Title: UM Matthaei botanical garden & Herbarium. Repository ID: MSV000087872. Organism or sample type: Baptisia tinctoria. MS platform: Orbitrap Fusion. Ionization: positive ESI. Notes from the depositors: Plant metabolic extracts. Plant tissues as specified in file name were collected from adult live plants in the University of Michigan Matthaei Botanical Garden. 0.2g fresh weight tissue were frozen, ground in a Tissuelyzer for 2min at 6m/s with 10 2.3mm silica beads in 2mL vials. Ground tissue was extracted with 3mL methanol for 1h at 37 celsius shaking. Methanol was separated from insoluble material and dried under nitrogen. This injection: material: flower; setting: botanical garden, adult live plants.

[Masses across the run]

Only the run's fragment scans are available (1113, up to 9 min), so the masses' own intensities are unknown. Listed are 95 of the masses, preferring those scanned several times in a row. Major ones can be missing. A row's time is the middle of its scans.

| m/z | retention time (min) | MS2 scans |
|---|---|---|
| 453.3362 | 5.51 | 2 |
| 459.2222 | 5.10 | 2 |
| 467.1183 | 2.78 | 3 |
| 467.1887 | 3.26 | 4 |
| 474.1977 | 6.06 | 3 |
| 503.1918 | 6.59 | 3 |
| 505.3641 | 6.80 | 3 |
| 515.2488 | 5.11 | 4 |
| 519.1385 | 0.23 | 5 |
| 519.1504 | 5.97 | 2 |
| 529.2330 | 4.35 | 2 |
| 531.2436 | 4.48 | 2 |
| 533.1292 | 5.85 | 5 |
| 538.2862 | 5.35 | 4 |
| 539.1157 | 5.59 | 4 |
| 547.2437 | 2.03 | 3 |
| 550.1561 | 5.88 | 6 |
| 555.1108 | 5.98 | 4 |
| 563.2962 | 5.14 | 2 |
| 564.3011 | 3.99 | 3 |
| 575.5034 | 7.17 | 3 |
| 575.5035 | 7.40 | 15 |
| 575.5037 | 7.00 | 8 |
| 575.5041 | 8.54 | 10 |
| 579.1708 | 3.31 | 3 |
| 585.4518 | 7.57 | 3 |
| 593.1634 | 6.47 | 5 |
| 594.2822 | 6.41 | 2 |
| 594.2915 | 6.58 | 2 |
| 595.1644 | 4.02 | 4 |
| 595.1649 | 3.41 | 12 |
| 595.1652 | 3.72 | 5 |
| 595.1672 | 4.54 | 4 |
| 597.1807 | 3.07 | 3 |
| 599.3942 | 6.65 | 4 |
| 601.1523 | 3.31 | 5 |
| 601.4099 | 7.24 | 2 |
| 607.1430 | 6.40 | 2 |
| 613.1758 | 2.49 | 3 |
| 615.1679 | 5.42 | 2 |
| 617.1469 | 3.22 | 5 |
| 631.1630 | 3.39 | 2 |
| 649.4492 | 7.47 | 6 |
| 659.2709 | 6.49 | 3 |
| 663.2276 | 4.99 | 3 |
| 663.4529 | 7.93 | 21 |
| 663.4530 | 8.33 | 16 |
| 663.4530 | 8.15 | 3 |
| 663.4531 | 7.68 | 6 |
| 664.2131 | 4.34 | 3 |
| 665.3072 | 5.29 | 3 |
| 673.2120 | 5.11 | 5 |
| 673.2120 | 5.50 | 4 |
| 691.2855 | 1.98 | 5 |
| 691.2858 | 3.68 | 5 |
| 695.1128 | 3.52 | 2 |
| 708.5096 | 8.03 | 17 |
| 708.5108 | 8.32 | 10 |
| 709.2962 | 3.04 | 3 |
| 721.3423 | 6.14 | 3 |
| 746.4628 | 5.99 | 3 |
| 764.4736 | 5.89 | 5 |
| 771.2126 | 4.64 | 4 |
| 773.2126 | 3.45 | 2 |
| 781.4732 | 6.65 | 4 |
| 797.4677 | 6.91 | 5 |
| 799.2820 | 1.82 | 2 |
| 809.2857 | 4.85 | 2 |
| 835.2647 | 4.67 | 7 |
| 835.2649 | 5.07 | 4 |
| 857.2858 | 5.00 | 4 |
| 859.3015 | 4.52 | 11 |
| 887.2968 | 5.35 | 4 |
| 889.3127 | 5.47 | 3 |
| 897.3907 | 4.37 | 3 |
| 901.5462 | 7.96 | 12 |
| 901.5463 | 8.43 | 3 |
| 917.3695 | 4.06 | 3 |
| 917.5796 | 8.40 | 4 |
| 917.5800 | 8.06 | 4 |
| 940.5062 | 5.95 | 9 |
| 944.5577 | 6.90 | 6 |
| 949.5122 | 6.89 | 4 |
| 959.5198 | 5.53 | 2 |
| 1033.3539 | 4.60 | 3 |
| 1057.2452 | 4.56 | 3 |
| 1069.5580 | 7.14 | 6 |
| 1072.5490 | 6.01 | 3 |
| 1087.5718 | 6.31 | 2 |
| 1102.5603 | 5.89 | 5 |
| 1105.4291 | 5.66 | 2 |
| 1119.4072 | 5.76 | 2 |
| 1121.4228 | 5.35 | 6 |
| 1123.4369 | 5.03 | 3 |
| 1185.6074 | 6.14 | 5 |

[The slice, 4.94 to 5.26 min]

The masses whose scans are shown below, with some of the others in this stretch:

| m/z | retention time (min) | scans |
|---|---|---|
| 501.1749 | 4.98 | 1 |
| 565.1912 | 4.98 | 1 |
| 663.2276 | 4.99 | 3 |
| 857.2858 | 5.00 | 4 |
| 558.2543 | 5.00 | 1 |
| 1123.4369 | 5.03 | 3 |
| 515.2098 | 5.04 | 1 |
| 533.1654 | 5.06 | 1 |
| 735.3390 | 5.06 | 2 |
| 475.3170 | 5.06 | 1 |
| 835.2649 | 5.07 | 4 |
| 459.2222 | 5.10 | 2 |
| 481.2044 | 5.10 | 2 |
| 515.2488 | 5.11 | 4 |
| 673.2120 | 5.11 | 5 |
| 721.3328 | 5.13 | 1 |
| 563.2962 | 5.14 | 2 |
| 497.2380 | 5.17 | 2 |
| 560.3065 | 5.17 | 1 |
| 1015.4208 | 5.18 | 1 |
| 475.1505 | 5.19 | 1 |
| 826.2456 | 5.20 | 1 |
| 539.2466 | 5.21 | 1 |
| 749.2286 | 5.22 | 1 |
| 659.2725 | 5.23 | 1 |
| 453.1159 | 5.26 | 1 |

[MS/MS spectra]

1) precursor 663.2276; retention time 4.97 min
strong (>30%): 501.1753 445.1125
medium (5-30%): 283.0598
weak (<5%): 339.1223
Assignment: C32H39O15+; most likely C32H38O15 as [M+H]+. No structure assigned. Confidence 0.99. Class: Isoflavonoids.
Peak assignments: 283.0598: C16H11O5+; 339.1223: C20H19O5+; 445.1125: C22H21O10+; 501.1753: C26H29O10+ (loss of C6H10O5)

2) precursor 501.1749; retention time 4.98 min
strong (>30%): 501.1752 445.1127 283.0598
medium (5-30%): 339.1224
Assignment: Best ion formula, uncertain: C26H29O10+. May be an in-source fragment. Confidence 0.73.
Peak assignments: 283.0598: C16H11O5+; 339.1224: C20H19O5+ (loss of C6H10O5); 445.1127: C22H21O10+ (loss of C4H8); 501.1752: C26H29O10+ (precursor)

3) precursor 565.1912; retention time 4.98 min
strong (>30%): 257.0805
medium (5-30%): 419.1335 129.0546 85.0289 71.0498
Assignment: Composition C27H33O13+; not identified further. Confidence 1.00. Class: Flavonoids.
Peak assignments: 71.0498: C4H7O+; 85.0289: C4H5O2+; 129.0546: C6H9O3+; 257.0805: C15H13O4+; 419.1335: C21H23O9+ (loss of C6H10O4)

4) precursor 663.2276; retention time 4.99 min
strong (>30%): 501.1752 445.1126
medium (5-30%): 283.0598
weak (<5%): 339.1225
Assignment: C32H39O15+; most likely C32H38O15 as [M+H]+. No structure assigned. Confidence 0.99. Class: Isoflavonoids.
Peak assignments: 283.0598: C16H11O5+; 339.1225: C20H19O5+; 445.1126: C22H21O10+; 501.1752: C26H29O10+ (loss of C6H10O5)

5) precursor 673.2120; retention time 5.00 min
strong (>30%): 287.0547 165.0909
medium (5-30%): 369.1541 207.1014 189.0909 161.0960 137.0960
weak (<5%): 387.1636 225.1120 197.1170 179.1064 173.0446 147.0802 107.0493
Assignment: C33H37O15+; most likely C33H36O15 as [M+H]+. No structure assigned. Confidence 0.97.
Peak assignments: 137.0960: C9H13O+; 161.0960: C11H13O+; 165.0909: C10H13O2+; 189.0909: C12H13O2+; 207.1014: C12H15O3+; 225.1120: C12H17O4+; 287.0547: C15H11O6+; 369.1541: C18H25O8+

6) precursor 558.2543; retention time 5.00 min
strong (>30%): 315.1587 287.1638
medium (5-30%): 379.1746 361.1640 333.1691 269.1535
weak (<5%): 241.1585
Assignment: C26H40NO12+; most likely C26H36O12 as [M+NH4]+. No structure assigned. Confidence 0.99. Class: Prenol lipids.
Peak assignments: 269.1535: C18H21O2+; 287.1638: C18H23O3+; 315.1587: C19H23O4+; 333.1691: C19H25O5+; 361.1640: C20H25O6+ (loss of C6H15NO6); 379.1746: C20H27O7+ (loss of C6H13NO5)

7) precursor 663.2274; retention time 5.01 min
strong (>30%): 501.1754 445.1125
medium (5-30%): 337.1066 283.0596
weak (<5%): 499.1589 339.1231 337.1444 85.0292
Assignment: C32H39O15+; most likely C32H38O15 as [M+H]+. No structure assigned. Confidence 0.98. Class: Isoflavonoids.
Peak assignments: 283.0596: C16H11O5+; 337.1066: C20H17O5+; 339.1231: C20H19O5+; 445.1125: C22H21O10+; 499.1589: C26H27O10+ (loss of C6H12O5); 501.1754: C26H29O10+ (loss of C6H10O5)

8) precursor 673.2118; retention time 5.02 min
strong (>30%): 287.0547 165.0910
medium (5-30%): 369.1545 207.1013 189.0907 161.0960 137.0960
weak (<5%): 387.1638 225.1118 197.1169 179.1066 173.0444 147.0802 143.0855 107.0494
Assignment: C33H37O15+; most likely C33H36O15 as [M+H]+. No structure assigned. Confidence 0.97.
Peak assignments: 137.0960: C9H13O+; 147.0802: C10H11O+; 161.0960: C11H13O+; 165.0910: C10H13O2+; 189.0907: C12H13O2+; 207.1013: C12H15O3+; 287.0547: C15H11O6+; 369.1545: C18H25O8+

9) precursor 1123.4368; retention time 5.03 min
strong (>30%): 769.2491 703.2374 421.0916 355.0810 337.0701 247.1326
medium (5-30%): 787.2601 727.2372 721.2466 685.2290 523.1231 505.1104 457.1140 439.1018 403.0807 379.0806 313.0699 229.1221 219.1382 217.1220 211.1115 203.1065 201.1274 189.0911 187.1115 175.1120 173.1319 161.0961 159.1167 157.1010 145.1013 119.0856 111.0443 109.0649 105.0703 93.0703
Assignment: By mass alone: 159.1167 C12H15+, 157.1010 C12H13+, 145.1013 C11H13+, 119.0856 C9H11+, 111.0443 C6H7O2+, 109.0649 C7H9O+, 105.0703 C8H9+, 93.0703 C7H9+.

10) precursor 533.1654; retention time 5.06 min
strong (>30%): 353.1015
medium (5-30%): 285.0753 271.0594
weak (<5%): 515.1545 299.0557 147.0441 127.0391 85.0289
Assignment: C26H29O12+; most likely C26H28O12 as [M+H]+. No structure assigned. Confidence 0.86.
Peak assignments: 85.0289: C4H5O2+; 271.0594: C15H11O5+; 285.0753: C16H13O5+; 353.1015: C20H17O6+ (loss of C6H12O6)

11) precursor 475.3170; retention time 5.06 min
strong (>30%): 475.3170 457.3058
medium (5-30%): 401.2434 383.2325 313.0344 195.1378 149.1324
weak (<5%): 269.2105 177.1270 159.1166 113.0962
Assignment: Best ion formula, uncertain: C30H44NaO3+. Another ion of the same compound would help confirm this.

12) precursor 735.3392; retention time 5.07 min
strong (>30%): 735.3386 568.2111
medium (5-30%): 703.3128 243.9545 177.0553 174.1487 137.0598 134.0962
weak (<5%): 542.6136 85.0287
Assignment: Precursor loses CH4O to 703.3128. By mass alone: 174.1487 C9H20NO2+, 137.0598 C8H9O2+, 134.0962 C9H12N+, 85.0287 C4H5O2+.

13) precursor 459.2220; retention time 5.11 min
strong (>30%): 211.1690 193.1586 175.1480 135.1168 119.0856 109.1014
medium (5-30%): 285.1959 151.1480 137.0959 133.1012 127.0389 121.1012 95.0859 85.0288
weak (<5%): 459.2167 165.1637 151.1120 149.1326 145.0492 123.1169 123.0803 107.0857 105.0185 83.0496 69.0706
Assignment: [M+H]+ of C22H34O10; a weak lead is CC1=CC(=O)CC(C)(C)C1CCC(C)OC1OC(COC(=O)CC(=O)O)C(O)C(O)C1O or something close to it. Confidence 0.70. Class: Fatty Acyls.
Peak assignments: 85.0288: C4H5O2+; 95.0859: C7H11+; 107.0857: C8H11+; 109.1014: C8H13+; 119.0856: C9H11+; 121.1012: C9H13+; 123.0803: C8H11O+; 127.0389: C6H7O3+; 133.1012: C10H13+; 135.1168: C10H15+; 137.0959: C9H13O+; 149.1326: C11H17+; 151.1480: C11H19+; 175.1480: C13H19+; 193.1586: C13H21O+; 211.1690: C13H23O2+

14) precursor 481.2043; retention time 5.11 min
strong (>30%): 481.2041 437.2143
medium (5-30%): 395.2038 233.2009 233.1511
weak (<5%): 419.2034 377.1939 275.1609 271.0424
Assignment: Appears at about the same time as scan 13, and the two masses fit one molecule, C22H34O10, as [M+H]+ there and [M+Na]+ here. So this ion is probably C22H34NaO10+.
Structure candidates for C22H34O10 [M+Na]+, most likely first: CC1=CC(=O)CC(C)(C)C1CCC(C)OC1OC(COC(=O)CC(=O)O)C(O)C(O)C1O, p=0.35; something else, p=0.65
Peak assignments: 233.1511: C13H22NaO2+; 271.0424: C9H12NaO8+; 395.2038: C19H32NaO7+ (loss of C3H2O3); 419.2034: C21H32NaO7+ (loss of CH2O3); 437.2143: C21H34NaO8+ (loss of CO2); 481.2041: C22H34NaO10+ (precursor)

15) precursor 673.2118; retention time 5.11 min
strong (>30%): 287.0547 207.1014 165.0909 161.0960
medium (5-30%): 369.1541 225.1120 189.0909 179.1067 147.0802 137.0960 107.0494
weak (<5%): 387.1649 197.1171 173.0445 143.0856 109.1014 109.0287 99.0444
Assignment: C33H37O15+; most likely C33H36O15 as [M+H]+. No structure assigned. Confidence 0.97.
Peak assignments: 107.0494: C7H7O+; 137.0960: C9H13O+; 147.0802: C10H11O+; 161.0960: C11H13O+; 165.0909: C10H13O2+; 179.1067: C11H15O2+; 189.0909: C12H13O2+; 207.1014: C12H15O3+; 225.1120: C12H17O4+; 287.0547: C15H11O6+; 369.1541: C18H25O8+; 387.1649: C18H27O9+

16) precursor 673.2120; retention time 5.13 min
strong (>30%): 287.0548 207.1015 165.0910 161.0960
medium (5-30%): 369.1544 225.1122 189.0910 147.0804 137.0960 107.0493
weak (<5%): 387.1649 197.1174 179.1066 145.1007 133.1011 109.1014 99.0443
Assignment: C33H37O15+; most likely C33H36O15 as [M+H]+. No structure assigned. Confidence 0.97.
Peak assignments: 107.0493: C7H7O+; 137.0960: C9H13O+; 147.0804: C10H11O+; 161.0960: C11H13O+; 165.0910: C10H13O2+; 179.1066: C11H15O2+; 189.0910: C12H13O2+; 197.1174: C11H17O3+; 207.1015: C12H15O3+; 225.1122: C12H17O4+; 287.0548: C15H11O6+; 369.1544: C18H25O8+

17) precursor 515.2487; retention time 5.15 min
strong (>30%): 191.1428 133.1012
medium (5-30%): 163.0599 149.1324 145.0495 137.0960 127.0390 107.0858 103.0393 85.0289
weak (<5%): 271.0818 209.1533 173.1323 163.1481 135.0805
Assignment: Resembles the [M+H]+ spectrum of a known compound (CC1=C(C=CC(C)OC2OC(CO)C(O)C(O)C2OC2OCC(O)(CO)C2O)C(C)(C)CC(=O)C1, m/z 503.2487); the precursor differs by +C. Ion C25H39O11+, neutral C25H38O11. The scaffold is a hypothesis.
Peak assignments: 85.0289: C4H5O2+; 107.0858: C8H11+; 133.1012: C10H13+; 135.0805: C9H11O+; 137.0960: C9H13O+; 145.0495: C6H9O4+; 149.1324: C11H17+; 163.1481: C12H19+; 173.1323: C13H17+; 191.1428: C13H19O+; 209.1533: C13H21O2+

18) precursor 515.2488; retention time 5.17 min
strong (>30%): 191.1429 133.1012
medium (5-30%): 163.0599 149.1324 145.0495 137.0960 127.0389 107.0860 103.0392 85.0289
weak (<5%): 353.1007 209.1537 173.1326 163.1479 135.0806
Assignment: Composition C25H39O11+; not identified further. Confidence 1.00. Class: Saccharolipids.
Peak assignments: 85.0289: C4H5O2+; 103.0392: C4H7O3+; 107.0860: C8H11+; 127.0389: C6H7O3+; 133.1012: C10H13+; 137.0960: C9H13O+; 145.0495: C6H9O4+; 149.1324: C11H17+; 163.0599: C6H11O5+; 173.1326: C13H17+; 191.1429: C13H19O+; 209.1537: C13H21O2+

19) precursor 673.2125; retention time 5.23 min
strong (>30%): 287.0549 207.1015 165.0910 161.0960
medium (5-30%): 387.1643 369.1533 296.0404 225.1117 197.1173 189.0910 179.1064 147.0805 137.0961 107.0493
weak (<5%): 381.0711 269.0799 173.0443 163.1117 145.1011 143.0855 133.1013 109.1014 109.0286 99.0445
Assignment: C33H37O15+; most likely C33H36O15 as [M+H]+. No structure assigned. Confidence 0.97.
Peak assignments: 107.0493: C7H7O+; 137.0961: C9H13O+; 147.0805: C10H11O+; 161.0960: C11H13O+; 165.0910: C10H13O2+; 179.1064: C11H15O2+; 189.0910: C12H13O2+; 197.1173: C11H17O3+; 207.1015: C12H15O3+; 225.1117: C12H17O4+; 287.0549: C15H11O6+; 369.1533: C18H25O8+; 387.1643: C18H27O9+

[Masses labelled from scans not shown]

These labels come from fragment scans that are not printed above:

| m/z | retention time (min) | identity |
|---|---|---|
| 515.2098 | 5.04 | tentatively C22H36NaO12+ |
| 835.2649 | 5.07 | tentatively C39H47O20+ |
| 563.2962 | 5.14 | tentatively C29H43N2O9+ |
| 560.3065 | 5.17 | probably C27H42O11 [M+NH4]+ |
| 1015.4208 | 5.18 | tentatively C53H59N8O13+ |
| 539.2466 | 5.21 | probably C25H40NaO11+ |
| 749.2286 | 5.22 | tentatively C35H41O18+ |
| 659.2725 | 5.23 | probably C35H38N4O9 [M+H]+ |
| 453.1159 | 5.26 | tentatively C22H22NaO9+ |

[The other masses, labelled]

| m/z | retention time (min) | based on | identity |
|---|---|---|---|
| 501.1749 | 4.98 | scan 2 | tentatively C26H29O10+ |
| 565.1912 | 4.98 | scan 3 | C27H33O13+ |
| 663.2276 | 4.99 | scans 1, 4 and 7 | probably C32H38O15 [M+H]+ |
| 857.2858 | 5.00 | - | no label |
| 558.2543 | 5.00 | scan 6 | probably C26H36O12 [M+NH4]+ |
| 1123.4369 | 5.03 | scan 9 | no label |
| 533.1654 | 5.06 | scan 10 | probably C26H28O12 [M+H]+ |
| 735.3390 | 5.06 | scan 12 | no label |
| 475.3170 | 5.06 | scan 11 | tentatively C30H44NaO3+ |
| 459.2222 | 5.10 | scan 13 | tentatively CC1=CC(=O)CC(C)(C)C1CCC(C)OC1OC(COC(=O)CC(=O)O)C(O)C(O)C1O or an isomer, C22H34O10 [M+H]+ |
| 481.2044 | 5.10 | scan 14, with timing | probably [M+Na]+ of the molecule that gives 459.2222 (C22H34O10) |
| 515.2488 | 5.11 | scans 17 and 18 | probably C25H38O11 [M+H]+ |
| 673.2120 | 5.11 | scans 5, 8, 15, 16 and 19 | probably C33H36O15 [M+H]+ |
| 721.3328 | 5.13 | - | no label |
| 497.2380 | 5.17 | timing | probably [M+H-H2O]+ of the molecule that gives 515.2488 (C25H38O11) |
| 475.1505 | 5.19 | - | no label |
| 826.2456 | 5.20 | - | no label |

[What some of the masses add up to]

- At 5.10 min, 2 masses probably come from one molecule, tentatively CC1=CC(=O)CC(C)(C)C1CCC(C)OC1OC(COC(=O)CC(=O)O)C(O)C(O)C1O or an isomer (C22H34O10): 459.2222 [M+H]+ and 481.2044 [M+Na]+.
- At 5.11 min, 2 masses probably come from one molecule, C25H38O11: 515.2488 [M+H]+ and 497.2380 [M+H-H2O]+.